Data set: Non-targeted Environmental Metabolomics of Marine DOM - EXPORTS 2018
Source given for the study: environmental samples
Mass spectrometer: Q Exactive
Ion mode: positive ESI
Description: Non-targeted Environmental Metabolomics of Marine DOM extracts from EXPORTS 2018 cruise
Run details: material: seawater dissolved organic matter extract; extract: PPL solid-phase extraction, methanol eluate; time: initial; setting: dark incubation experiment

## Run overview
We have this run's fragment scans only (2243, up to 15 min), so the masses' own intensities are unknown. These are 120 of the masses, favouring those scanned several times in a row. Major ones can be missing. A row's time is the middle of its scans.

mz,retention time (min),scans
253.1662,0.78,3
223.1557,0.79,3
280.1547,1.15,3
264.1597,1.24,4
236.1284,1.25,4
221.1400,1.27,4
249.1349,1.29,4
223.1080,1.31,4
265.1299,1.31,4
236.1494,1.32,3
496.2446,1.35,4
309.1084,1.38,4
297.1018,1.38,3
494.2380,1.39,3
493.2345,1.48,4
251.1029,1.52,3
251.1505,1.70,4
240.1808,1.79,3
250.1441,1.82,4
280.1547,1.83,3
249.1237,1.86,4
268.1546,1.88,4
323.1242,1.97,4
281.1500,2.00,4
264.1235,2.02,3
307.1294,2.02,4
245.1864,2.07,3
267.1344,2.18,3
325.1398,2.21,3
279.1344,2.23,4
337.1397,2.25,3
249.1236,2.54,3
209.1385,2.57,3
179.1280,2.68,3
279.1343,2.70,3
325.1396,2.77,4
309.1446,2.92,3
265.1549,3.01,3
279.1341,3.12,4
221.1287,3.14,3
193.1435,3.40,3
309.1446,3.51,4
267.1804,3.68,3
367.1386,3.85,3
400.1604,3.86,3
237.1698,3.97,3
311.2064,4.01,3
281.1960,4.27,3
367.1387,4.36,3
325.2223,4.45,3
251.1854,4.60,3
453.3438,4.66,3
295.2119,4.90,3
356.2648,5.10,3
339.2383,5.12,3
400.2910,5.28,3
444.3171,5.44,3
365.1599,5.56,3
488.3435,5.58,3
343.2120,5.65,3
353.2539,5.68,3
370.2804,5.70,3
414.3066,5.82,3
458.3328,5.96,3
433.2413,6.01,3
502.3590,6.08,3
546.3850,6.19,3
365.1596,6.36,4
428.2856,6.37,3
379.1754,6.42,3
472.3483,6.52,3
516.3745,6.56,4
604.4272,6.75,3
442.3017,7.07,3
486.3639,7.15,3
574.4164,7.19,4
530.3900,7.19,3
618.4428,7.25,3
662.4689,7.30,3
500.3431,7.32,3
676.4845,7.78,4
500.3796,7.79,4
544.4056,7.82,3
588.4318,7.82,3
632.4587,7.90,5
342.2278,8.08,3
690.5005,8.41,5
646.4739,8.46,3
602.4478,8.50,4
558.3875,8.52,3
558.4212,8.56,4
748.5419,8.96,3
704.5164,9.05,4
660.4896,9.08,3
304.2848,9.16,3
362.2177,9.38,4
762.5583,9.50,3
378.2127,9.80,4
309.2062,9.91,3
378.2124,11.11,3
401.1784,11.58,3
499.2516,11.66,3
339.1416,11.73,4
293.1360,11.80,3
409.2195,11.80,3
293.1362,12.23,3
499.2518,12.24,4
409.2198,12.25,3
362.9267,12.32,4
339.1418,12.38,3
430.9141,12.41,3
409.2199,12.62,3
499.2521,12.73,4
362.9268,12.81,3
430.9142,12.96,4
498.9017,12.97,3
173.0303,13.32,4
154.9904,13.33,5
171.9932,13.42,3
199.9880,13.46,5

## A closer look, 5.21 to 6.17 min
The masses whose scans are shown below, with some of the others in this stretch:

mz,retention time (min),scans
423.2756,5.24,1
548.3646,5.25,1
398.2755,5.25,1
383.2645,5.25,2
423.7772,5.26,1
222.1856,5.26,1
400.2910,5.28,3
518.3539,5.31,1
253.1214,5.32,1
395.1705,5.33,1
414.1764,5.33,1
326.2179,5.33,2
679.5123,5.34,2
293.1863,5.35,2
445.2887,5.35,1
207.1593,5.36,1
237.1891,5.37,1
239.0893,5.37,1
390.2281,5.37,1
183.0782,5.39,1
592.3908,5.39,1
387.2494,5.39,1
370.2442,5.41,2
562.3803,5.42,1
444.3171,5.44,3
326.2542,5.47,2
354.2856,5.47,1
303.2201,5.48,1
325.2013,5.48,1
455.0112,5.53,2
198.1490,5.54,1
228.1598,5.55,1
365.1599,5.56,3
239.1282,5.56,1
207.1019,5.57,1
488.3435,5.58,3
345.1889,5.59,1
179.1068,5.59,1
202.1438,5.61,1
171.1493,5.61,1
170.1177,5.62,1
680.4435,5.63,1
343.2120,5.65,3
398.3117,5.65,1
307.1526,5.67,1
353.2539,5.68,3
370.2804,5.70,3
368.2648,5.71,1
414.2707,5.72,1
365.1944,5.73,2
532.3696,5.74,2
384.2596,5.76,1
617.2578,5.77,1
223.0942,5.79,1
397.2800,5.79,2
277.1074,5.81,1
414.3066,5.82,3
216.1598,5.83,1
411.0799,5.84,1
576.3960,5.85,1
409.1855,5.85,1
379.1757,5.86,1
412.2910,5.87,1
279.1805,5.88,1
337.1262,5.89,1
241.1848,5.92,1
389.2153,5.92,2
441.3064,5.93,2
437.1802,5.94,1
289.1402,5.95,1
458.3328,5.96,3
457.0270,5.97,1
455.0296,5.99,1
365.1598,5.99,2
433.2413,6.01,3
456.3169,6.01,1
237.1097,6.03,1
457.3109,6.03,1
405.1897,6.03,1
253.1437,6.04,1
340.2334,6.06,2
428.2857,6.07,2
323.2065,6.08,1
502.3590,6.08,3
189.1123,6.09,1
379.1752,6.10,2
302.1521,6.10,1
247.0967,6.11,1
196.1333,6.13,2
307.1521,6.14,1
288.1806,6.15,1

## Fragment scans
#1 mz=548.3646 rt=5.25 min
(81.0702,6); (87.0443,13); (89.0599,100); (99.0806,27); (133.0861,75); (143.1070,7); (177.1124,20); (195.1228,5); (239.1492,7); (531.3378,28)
Ion C24H54NO12+, likely [M+NH4]+ of C24H50O12; structure open. Class: Organooxygen compounds.
Assigned peaks:
531.3378 C24H51O12+ (loss of NH3)
239.1492 C10H23O6+
195.1228 C8H19O5+
177.1124 C8H17O4+
143.1070 C8H15O2+
133.0861 C6H13O3+
99.0806 C6H11O+
89.0599 C4H9O2+
87.0443 C4H7O2+
81.0702 C6H9+

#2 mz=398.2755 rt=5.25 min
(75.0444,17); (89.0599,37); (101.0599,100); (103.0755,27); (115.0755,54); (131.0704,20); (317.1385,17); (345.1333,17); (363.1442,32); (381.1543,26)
Ion C18H40NO8+, likely [M+NH4]+ of C18H36O8; structure open.
Assigned peaks:
131.0704 C6H11O3+
115.0755 C6H11O2+
103.0755 C5H11O2+
101.0599 C5H9O2+
89.0599 C4H9O2+
75.0444 C3H7O2+

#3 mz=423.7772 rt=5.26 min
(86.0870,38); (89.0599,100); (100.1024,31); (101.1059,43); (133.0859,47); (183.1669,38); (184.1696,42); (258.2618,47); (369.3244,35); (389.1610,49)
By mass alone: 133.0859 C6H13O3+, 89.0599 C4H9O2+.

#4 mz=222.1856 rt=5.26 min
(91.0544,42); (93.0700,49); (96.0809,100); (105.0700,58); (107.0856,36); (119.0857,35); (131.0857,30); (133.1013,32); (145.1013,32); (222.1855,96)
Ion formula C14H24NO+; adduct and structure open.
Assigned peaks:
222.1855 C14H24NO+ precursor
145.1013 C11H13+
133.1013 C10H13+ (loss of C4H11NO)
119.0857 C9H11+
107.0856 C8H11+
105.0700 C8H9+
96.0809 C6H10N+
93.0700 C7H9+
91.0544 C7H7+

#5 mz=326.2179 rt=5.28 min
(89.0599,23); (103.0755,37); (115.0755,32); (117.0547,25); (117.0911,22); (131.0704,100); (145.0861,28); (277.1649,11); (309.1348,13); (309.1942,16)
Ion C14H32NO7+, likely [M+NH4]+ of C14H28O7; structure open.
Assigned peaks:
277.1649 C13H25O6+
145.0861 C7H13O3+
131.0704 C6H11O3+
117.0911 C6H13O2+
117.0547 C5H9O3+
115.0755 C6H11O2+
103.0755 C5H11O2+
89.0599 C4H9O2+

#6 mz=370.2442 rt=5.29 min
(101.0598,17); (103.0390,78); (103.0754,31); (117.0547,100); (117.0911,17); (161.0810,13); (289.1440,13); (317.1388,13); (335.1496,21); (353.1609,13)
Ion C16H36NO8+, likely [M+NH4]+ of C16H32O8; structure open.
Assigned peaks:
161.0810 C7H13O4+
117.0911 C6H13O2+
117.0547 C5H9O3+
103.0754 C5H11O2+
103.0390 C4H7O3+
101.0598 C5H9O2+

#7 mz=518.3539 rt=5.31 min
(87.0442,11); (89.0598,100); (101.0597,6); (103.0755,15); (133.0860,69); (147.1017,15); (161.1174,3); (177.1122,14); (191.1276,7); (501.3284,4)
Ion C23H52NO11+, likely [M+NH4]+ of C23H48O11; structure open.
Assigned peaks:
191.1276 C9H19O4+
177.1122 C8H17O4+
147.1017 C7H15O3+
133.0860 C6H13O3+
103.0755 C5H11O2+
101.0597 C5H9O2+
89.0598 C4H9O2+
87.0442 C4H7O2+

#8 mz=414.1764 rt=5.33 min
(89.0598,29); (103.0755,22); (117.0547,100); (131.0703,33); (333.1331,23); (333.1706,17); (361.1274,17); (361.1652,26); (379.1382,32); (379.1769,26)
Ion C19H28NO9+, likely [M+NH4]+ of C19H24O9; structure open.
Assigned peaks:
379.1382 C19H23O8+ (loss of H2O + NH3)
361.1274 C19H21O7+ (loss of 2 H2O + NH3)
333.1331 C18H21O6+
131.0703 C6H11O3+
117.0547 C5H9O3+
103.0755 C5H11O2+
89.0598 C4H9O2+

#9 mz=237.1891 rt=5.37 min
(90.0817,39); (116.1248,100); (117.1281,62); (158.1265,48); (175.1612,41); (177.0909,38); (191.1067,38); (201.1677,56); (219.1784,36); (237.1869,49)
Precursor loses H2O to 219.1784, 2 H2O to 201.1677.

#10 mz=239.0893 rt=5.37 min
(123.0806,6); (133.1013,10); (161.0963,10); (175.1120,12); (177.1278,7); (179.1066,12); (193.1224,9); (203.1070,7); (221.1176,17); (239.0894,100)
Ion formula probably C10H16NaO5+. This spectrum alone may not be enough to confirm it.
Assigned peaks:
239.0894 C10H16NaO5+ precursor
123.0806 C8H11O+

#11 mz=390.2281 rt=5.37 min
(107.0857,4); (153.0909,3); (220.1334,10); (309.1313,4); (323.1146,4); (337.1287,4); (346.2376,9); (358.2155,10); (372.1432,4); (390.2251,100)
Precursor loses CO2 to 346.2376. By mass alone: 107.0857 C8H11+.

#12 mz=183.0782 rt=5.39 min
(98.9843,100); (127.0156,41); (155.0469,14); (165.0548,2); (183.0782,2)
Best structure, with high confidence: Triethyl phosphate, CCOP(=O)(OCC)OCC (C6H15O4P, [M+H]+).
Chance of each structure for C6H15O4P [M+H]+:
Triethyl phosphate, CCOP(=O)(OCC)OCC: 0.98
other: 0.02
Assigned peaks:
183.0782 C6H16O4P+ precursor
155.0469 C4H12O4P+ (loss of C2H4)
127.0156 C2H8O4P+ (loss of C4H8)
98.9843 H4O4P+ (loss of C6H12)

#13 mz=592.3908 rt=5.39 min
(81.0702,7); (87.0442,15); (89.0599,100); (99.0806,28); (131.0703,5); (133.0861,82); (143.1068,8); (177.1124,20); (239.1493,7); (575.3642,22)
Level 3: related to the [M+NH4]+ ion of dodecaethylene glycol, OCCOCCOCCOCCOCCOCCOCCOCCOCCOCCOCCOCCO, with +C2H4 (+28.0313 Da). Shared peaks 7, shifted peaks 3. Ion C26H58NO13+, neutral C26H54O13. The link is tentative.
Assigned peaks:
575.3642 C26H55O13+ (loss of NH3)
177.1124 C8H17O4+
133.0861 C6H13O3+
131.0703 C6H11O3+
89.0599 C4H9O2+
87.0442 C4H7O2+

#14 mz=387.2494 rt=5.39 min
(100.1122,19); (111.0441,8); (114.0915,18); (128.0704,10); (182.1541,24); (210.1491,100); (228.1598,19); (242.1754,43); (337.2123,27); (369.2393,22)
Ion C19H35N2O6+, likely [M+H]+ of C19H34N2O6; structure open.
Assigned peaks:
369.2393 C19H33N2O5+ (loss of H2O)
337.2123 C18H29N2O4+
242.1754 C13H24NO3+
228.1598 C12H22NO3+
210.1491 C12H20NO2+
182.1541 C11H20NO+
128.0704 C6H10NO2+
114.0915 C6H12NO+
111.0441 C6H7O2+
100.1122 C6H14N+

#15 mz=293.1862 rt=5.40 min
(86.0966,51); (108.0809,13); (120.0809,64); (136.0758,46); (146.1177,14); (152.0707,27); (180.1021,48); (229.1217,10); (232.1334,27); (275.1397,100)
Ion formula probably C16H25N2O3+. Class: Carboxylic acids and derivatives.
Chance of each structure for C16H24N2O3 [M+H]+:
COC(=O)C(Cc1ccccc1)NC(=O)C(N)CC(C)C: 0.38
COC(=O)C(CC(C)C)NC(=O)C(N)Cc1ccccc1: 0.03
other: 0.59
Assigned peaks:
232.1334 C14H18NO2+ (loss of C2H7NO)
229.1217 C15H17O2+
180.1021 C10H14NO2+
152.0707 C8H10NO2+
146.1177 C7H16NO2+
136.0758 C8H10NO+
120.0809 C8H10N+
108.0809 C7H10N+
86.0966 C5H12N+

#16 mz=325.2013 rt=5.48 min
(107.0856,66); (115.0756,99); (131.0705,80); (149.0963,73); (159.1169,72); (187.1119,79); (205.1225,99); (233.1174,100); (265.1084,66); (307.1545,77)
Ion formula probably C18H29O5+. This scan alone may not settle the call.
Chance of each structure for C18H28O5 [M+H]+:
Hymeglusin, CC(=CC(=O)O)C=C(C)CC(C)CCCCC1OC(=O)C1CO: 0.32
other: 0.68
Assigned peaks:
205.1225 C13H17O2+
159.1169 C12H15+
149.0963 C10H13O+
131.0705 C6H11O3+
115.0756 C6H11O2+
107.0856 C8H11+

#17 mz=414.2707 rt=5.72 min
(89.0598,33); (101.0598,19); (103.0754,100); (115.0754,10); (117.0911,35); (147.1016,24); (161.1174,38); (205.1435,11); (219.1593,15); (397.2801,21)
Ion C18H40NO9+, likely [M+NH4]+ of C18H36O9; structure open.
Chance of each structure for C18H36O9 [M+NH4]+:
CCOC(=O)CCOCCOCCOCCOCCOCCOCCOC: 0.17
COCCOCCOCCOCCOCCOCCOCCOCCC=O: 0.05
COCCOCCOCCOCCOCCOCCOCCOCC1CO1: 0.04
other: 0.74
Assigned peaks:
219.1593 C11H23O4+
205.1435 C10H21O4+
161.1174 C8H17O3+
147.1016 C7H15O3+
117.0911 C6H13O2+
115.0754 C6H11O2+
103.0754 C5H11O2+
101.0598 C5H9O2+
89.0598 C4H9O2+

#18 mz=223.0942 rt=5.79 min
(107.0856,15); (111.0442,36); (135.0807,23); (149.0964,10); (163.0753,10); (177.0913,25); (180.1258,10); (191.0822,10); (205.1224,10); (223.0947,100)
Ion C10H16NaO4+, likely [M+Na]+ of C10H16O4; structure open.
Chance of each structure for C10H16O4 [M+Na]+:
Camphoric acid, CC1(C(=O)O)CCC(C(=O)O)C1(C)C: 0.09
other: 0.91
Assigned peaks:
223.0947 C10H16NaO4+ precursor
163.0753 C10H11O2+
149.0964 C10H13O+
135.0807 C9H11O+
111.0442 C6H7O2+
107.0856 C8H11+

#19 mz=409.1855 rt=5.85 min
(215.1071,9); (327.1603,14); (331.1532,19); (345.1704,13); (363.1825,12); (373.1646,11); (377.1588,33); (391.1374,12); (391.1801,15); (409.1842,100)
Ion C21H29O8+, likely [M+H]+ of C21H28O8; structure open. This scan alone may not settle the call.
Assigned peaks:
409.1842 C21H29O8+ precursor
377.1588 C20H25O7+ (loss of CH4O)
373.1646 C21H25O6+ (loss of 2 H2O)
345.1704 C20H25O5+ (loss of CH2O2 + H2O)
331.1532 C19H23O5+ (loss of C2H6O3)
327.1603 C20H23O4+
215.1071 C14H15O2+

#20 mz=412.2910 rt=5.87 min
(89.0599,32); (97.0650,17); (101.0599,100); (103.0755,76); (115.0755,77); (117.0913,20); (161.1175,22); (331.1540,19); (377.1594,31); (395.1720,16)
Ion C19H42NO8+, likely [M+NH4]+ of C19H38O8; structure open.
Assigned peaks:
161.1175 C8H17O3+
117.0913 C6H13O2+
115.0755 C6H11O2+
103.0755 C5H11O2+
101.0599 C5H9O2+
97.0650 C6H9O+
89.0599 C4H9O2+

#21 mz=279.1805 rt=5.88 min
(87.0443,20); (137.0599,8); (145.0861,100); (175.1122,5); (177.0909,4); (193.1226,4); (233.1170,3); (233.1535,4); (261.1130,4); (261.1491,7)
Ion C13H27O6+, likely [M+H]+ of C13H26O6; structure open.
Assigned peaks:
193.1226 C12H17O2+
175.1122 C12H15O+
145.0861 C7H13O3+
137.0599 C8H9O2+
87.0443 C4H7O2+

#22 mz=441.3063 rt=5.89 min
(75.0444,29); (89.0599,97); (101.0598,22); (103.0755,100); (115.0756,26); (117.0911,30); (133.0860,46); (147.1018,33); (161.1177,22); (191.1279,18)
Ion C21H45O9+, likely [M+H]+ of C21H44O9; structure open.
Assigned peaks:
191.1279 C9H19O4+
161.1177 C8H17O3+
147.1018 C7H15O3+
133.0860 C6H13O3+
117.0911 C6H13O2+
115.0756 C6H11O2+
103.0755 C5H11O2+
101.0598 C5H9O2+
89.0599 C4H9O2+
75.0444 C3H7O2+

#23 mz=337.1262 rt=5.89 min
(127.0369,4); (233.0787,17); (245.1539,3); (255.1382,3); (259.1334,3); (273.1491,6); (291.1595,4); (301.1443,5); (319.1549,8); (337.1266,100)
Reads as calcium adduct ion (CaC15H25N2O2S+).

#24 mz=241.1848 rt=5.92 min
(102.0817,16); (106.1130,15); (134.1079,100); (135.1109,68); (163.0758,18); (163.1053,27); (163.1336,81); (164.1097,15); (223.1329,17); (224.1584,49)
Precursor loses NH3 to 224.1584.

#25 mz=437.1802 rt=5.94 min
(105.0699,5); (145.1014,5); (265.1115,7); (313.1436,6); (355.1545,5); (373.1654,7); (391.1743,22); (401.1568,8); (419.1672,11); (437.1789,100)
Ion formula probably C22H29O9+.
Assigned peaks:
437.1789 C22H29O9+ precursor
391.1743 C21H27O7+ (loss of CH2O2)
373.1654 C21H25O6+ (loss of CH2O2 + H2O)
355.1545 C21H23O5+
313.1436 C19H21O4+
145.1014 C11H13+
105.0699 C8H9+

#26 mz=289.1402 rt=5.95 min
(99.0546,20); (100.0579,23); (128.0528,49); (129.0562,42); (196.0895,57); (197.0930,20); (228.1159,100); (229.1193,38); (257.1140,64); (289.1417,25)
Precursor loses CH4O to 257.1140.

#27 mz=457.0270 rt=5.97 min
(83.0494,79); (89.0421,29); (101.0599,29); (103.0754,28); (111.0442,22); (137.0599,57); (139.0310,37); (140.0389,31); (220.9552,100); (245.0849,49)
By mass alone: 137.0599 C8H9O2+, 111.0442 C6H7O2+, 103.0754 C5H11O2+, 101.0599 C5H9O2+, 83.0494 C5H7O+.

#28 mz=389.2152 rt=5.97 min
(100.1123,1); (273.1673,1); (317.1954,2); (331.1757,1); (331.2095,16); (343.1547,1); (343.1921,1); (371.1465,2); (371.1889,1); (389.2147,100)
Ion C17H34NaO8+, likely [M+Na]+ of C17H34O8; structure open.
Chance of each structure for C17H34O8 [M+Na]+:
CCCCOCCOCCOCCOCCOCCOCCC(=O)O: 0.23
CC(O)COC(C)COC(C)COC(C)COC(C)COCC(=O)O (in silico): 0.07
other: 0.70
Assigned peaks:
389.2147 C17H34NaO8+ precursor
331.2095 C15H32NaO6+ (loss of C2H2O2)
317.1954 C16H29O6+
273.1673 C12H26NaO5+

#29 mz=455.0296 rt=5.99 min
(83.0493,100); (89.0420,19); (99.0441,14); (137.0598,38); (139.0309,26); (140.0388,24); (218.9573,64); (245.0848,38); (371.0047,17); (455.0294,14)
By mass alone: 99.0441 C5H7O2+, 83.0493 C5H7O+.

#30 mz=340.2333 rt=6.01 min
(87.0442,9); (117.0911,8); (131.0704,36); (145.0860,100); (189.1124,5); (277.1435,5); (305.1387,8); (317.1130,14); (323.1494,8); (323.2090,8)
Ion C15H34NO7+, likely [M+NH4]+ of C15H30O7; structure open. This scan alone may not settle the call.
Assigned peaks:
145.0860 C7H13O3+
131.0704 C6H11O3+
117.0911 C6H13O2+
87.0442 C4H7O2+

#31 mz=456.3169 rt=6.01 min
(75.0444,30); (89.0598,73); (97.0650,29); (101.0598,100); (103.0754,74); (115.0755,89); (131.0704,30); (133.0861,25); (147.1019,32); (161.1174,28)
Ion C21H46NO9+, likely [M+NH4]+ of C21H42O9; structure open. This scan alone may not settle the call.
Assigned peaks:
161.1174 C8H17O3+
147.1019 C7H15O3+
133.0861 C6H13O3+
131.0704 C6H11O3+
115.0755 C6H11O2+
103.0754 C5H11O2+
101.0598 C5H9O2+
97.0650 C6H9O+
89.0598 C4H9O2+
75.0444 C3H7O2+

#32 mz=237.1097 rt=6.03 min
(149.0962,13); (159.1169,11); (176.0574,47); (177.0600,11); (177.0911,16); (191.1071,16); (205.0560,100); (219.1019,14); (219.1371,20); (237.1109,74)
Ion formula probably C11H18NaO4+. This scan alone may not settle the call. Much of the strong signal is not assigned to this ion.

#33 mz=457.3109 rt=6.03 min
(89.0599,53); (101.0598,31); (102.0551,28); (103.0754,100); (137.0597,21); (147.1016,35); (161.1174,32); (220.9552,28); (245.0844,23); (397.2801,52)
By mass alone: 161.1174 C8H17O3+, 147.1016 C7H15O3+, 103.0754 C5H11O2+, 102.0551 C4H8NO2+, 101.0598 C5H9O2+, 89.0599 C4H9O2+.

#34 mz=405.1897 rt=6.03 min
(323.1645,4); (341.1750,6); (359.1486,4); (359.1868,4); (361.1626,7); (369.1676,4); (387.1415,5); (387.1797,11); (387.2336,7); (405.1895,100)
Ion formula probably C22H29O7+.
Assigned peaks:
405.1895 C22H29O7+ precursor
387.1797 C22H27O6+ (loss of H2O)
359.1868 C21H27O5+ (loss of CH2O2)
359.1486 C20H23O6+ (loss of C2H6O)
341.1750 C21H25O4+ (loss of CH2O2 + H2O)
323.1645 C21H23O3+

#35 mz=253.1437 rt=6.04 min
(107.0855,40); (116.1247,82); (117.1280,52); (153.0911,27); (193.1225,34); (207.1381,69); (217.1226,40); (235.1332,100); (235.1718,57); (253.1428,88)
Ion C14H21O4+, likely [M+H]+ of C14H20O4; structure open.
Assigned peaks:
253.1428 C14H21O4+ precursor
235.1332 C14H19O3+ (loss of H2O)
217.1226 C14H17O2+ (loss of 2 H2O)
207.1381 C13H19O2+ (loss of CH2O2)
193.1225 C12H17O2+ (loss of C2H4O2)
153.0911 C9H13O2+
117.1280 C7H17O+
107.0855 C8H11+

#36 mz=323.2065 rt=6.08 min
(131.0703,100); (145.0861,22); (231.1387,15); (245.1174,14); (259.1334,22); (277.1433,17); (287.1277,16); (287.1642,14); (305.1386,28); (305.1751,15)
Appears at about the same time as scan 30, and the two masses fit one molecule, C15H30O7, as [M+NH4]+ there and [M+H]+ here. The ion is then C15H31O7+.
Assigned peaks:
145.0861 C7H13O3+
131.0703 C6H11O3+

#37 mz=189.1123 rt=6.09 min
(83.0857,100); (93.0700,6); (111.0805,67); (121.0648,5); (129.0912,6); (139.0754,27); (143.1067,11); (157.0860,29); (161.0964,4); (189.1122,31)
[M+H]+ of C9H16O4; best candidate, uncertain: Suberic acid monomethyl ester, COC(=O)CCCCCCC(=O)O.
Chance of each structure for C9H16O4 [M+H]+:
Suberic acid monomethyl ester, COC(=O)CCCCCCC(=O)O: 0.58
Azelaic acid, O=C(O)CCCCCCCC(=O)O: 0.10
other: 0.32
Assigned peaks:
189.1122 C9H17O4+ precursor
157.0860 C8H13O3+ (loss of CH4O)
143.1067 C8H15O2+ (loss of CH2O2)
139.0754 C8H11O2+
129.0912 C7H13O2+ (loss of C2H4O2)
121.0648 C8H9O+
111.0805 C7H11O+ (loss of C2H6O3)
93.0700 C7H9+
83.0857 C6H11+

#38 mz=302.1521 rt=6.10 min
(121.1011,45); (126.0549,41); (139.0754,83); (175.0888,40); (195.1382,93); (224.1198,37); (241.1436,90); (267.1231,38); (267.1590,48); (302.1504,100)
By mass alone: 126.0549 C6H8NO2+, 121.1011 C9H13+. Candidate ion formulas, none certain: C14H25NO4P+, score 0.75. The first would be C14H24NO4P as [M+H]+.

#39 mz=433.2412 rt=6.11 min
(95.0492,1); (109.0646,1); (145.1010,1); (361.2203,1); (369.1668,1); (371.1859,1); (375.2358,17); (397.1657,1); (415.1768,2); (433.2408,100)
Ion C19H38NaO9+, likely [M+Na]+ of C19H38O9; structure open. This scan alone may not settle the call.
Chance of each structure for C19H38O9 [M+Na]+:
CCCCOCCOCCOCCOCCOCCOCCOCCC(=O)O: 0.29
CCC(C)COCCOCCOCCOCCOCCOCCOCC(=O)O: 0.08
other: 0.63
Assigned peaks:
433.2408 C19H38NaO9+ precursor
375.2358 C17H36NaO7+ (loss of C2H2O2)
361.2203 C16H34NaO7+ (loss of C3H4O2)
145.1010 C11H13+
109.0646 C7H9O+
95.0492 C6H7O+

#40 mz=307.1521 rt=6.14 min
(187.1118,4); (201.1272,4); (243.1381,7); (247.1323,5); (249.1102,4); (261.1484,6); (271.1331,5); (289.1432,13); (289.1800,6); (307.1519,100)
Ion formula probably C15H24NaO5+. This scan alone may not settle the call.
Assigned peaks:
307.1519 C15H24NaO5+ precursor
249.1102 C12H18NaO4+ (loss of C3H6O)
247.1323 C15H19O3+
201.1272 C14H17O+
187.1118 C13H15O+

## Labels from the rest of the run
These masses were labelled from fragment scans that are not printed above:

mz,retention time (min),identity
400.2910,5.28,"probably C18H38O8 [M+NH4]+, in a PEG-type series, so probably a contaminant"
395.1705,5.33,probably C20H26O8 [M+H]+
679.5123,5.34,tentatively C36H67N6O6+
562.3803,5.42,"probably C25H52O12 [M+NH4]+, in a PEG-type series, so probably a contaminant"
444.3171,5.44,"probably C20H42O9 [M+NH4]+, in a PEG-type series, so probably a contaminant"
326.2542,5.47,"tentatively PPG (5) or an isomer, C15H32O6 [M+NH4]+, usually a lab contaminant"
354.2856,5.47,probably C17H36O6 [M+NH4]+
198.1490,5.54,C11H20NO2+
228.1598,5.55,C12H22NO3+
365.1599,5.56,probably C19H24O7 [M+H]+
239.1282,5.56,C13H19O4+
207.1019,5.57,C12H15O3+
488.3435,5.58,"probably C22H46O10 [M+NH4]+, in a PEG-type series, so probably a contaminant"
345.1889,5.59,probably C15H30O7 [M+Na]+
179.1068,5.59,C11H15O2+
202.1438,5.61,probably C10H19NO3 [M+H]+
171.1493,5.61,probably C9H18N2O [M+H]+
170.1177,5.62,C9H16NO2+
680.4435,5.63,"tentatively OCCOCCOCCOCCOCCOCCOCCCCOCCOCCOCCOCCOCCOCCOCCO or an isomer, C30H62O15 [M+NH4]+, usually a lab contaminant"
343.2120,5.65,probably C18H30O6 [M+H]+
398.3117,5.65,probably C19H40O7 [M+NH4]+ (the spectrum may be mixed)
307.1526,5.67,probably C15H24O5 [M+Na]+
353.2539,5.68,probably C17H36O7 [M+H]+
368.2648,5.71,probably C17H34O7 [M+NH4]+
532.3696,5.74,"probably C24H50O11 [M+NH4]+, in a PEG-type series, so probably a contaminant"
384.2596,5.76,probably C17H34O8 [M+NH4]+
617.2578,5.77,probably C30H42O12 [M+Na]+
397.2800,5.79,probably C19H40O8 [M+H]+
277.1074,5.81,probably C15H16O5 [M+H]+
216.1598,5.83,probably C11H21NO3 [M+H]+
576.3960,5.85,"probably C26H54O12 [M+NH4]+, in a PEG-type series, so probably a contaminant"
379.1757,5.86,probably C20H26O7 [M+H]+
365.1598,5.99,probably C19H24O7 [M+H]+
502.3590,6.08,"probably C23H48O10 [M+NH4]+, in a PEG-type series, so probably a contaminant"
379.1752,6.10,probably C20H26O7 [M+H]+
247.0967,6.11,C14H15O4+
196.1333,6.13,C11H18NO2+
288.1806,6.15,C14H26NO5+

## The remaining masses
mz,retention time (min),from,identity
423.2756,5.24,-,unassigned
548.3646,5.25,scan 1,"probably C24H50O12 [M+NH4]+, in a PEG-type series, so probably a contaminant"
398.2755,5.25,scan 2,probably C18H36O8 [M+NH4]+
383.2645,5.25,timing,"probably [M+H]+ of the molecule that gives 400.2910 (C18H38O8), in a PEG-type series, so probably a contaminant"
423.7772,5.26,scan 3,unassigned
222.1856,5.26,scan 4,C14H24NO+
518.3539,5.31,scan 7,"probably C23H48O11 [M+NH4]+, in a PEG-type series, so probably a contaminant"
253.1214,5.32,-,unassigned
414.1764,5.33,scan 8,probably C19H24O9 [M+NH4]+
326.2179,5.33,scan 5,probably C14H28O7 [M+NH4]+
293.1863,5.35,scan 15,tentatively C16H25N2O3+
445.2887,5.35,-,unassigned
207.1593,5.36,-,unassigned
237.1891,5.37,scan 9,unassigned
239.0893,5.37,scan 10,tentatively C10H16NaO5+
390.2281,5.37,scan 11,unassigned
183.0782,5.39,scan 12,"Triethyl phosphate, C6H15O4P [M+H]+, usually a lab contaminant"
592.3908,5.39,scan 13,"probably C26H54O13 [M+NH4]+, in a PEG-type series, so probably a contaminant"
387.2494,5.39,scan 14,probably C19H34N2O6 [M+H]+
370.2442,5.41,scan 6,probably C16H32O8 [M+NH4]+
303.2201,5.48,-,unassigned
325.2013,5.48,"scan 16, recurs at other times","tentatively C18H29O5+ (perhaps background, or a peak's tail)"
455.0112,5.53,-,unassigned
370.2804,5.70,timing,probably [M+NH4]+ of the molecule that gives 353.2539 (C17H36O7)
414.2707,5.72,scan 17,probably C18H36O9 [M+NH4]+
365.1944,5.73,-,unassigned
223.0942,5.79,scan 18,probably C10H16O4 [M+Na]+
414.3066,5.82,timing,probably [M+NH4]+ of the molecule that gives 397.2800 (C19H40O8)
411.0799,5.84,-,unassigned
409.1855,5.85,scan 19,probably C21H28O8 [M+H]+
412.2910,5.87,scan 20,probably C19H38O8 [M+NH4]+
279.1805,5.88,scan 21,probably C13H26O6 [M+H]+
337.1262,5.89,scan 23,probably a calcium adduct ion
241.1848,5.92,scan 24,unassigned
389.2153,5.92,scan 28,probably C17H34O8 [M+Na]+
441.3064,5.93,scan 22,probably C21H44O9 [M+H]+
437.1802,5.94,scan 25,tentatively C22H29O9+
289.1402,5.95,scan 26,unassigned
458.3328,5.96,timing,probably [M+NH4]+ of the molecule that gives 441.3064 (C21H44O9)
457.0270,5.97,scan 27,unassigned
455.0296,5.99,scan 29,unassigned
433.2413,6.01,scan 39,probably C19H38O9 [M+Na]+
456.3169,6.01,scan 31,probably C21H42O9 [M+NH4]+
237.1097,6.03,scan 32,tentatively C11H18NaO4+ (the spectrum may be mixed)
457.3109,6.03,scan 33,unassigned
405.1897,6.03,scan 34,tentatively C22H29O7+
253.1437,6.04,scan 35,probably C14H20O4 [M+H]+
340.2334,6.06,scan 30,probably C15H30O7 [M+NH4]+
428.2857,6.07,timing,probably [M+NH4]+ of the molecule that gives 433.2413 (C19H38O9)
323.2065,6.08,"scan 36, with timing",probably [M+H]+ of the molecule that gives 340.2334 (C15H30O7)
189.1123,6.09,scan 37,"tentatively Suberic acid monomethyl ester, C9H16O4 [M+H]+"
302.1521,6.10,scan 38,unassigned
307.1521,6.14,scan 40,tentatively C15H24NaO5+

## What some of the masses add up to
- At 5.28 min, 2 masses probably come from one molecule, C18H38O8, in a PEG-type series, so probably a contaminant: 400.2910 [M+NH4]+ and 383.2645 [M+H]+.
- At 5.68 min, 2 masses probably come from one molecule, C17H36O7: 353.2539 [M+H]+ and 370.2804 [M+NH4]+.
- At 5.79 min, 2 masses probably come from one molecule, C19H40O8: 397.2800 [M+H]+ and 414.3066 [M+NH4]+.
- At 5.93 min, 2 masses probably come from one molecule, C21H44O9: 441.3064 [M+H]+ and 458.3328 [M+NH4]+.
- At 6.01 min, 2 masses probably come from one molecule, C19H38O9: 433.2413 [M+Na]+ and 428.2857 [M+NH4]+.
- At 6.06 min, 2 masses probably come from one molecule, C15H30O7: 340.2334 [M+NH4]+ and 323.2065 [M+H]+.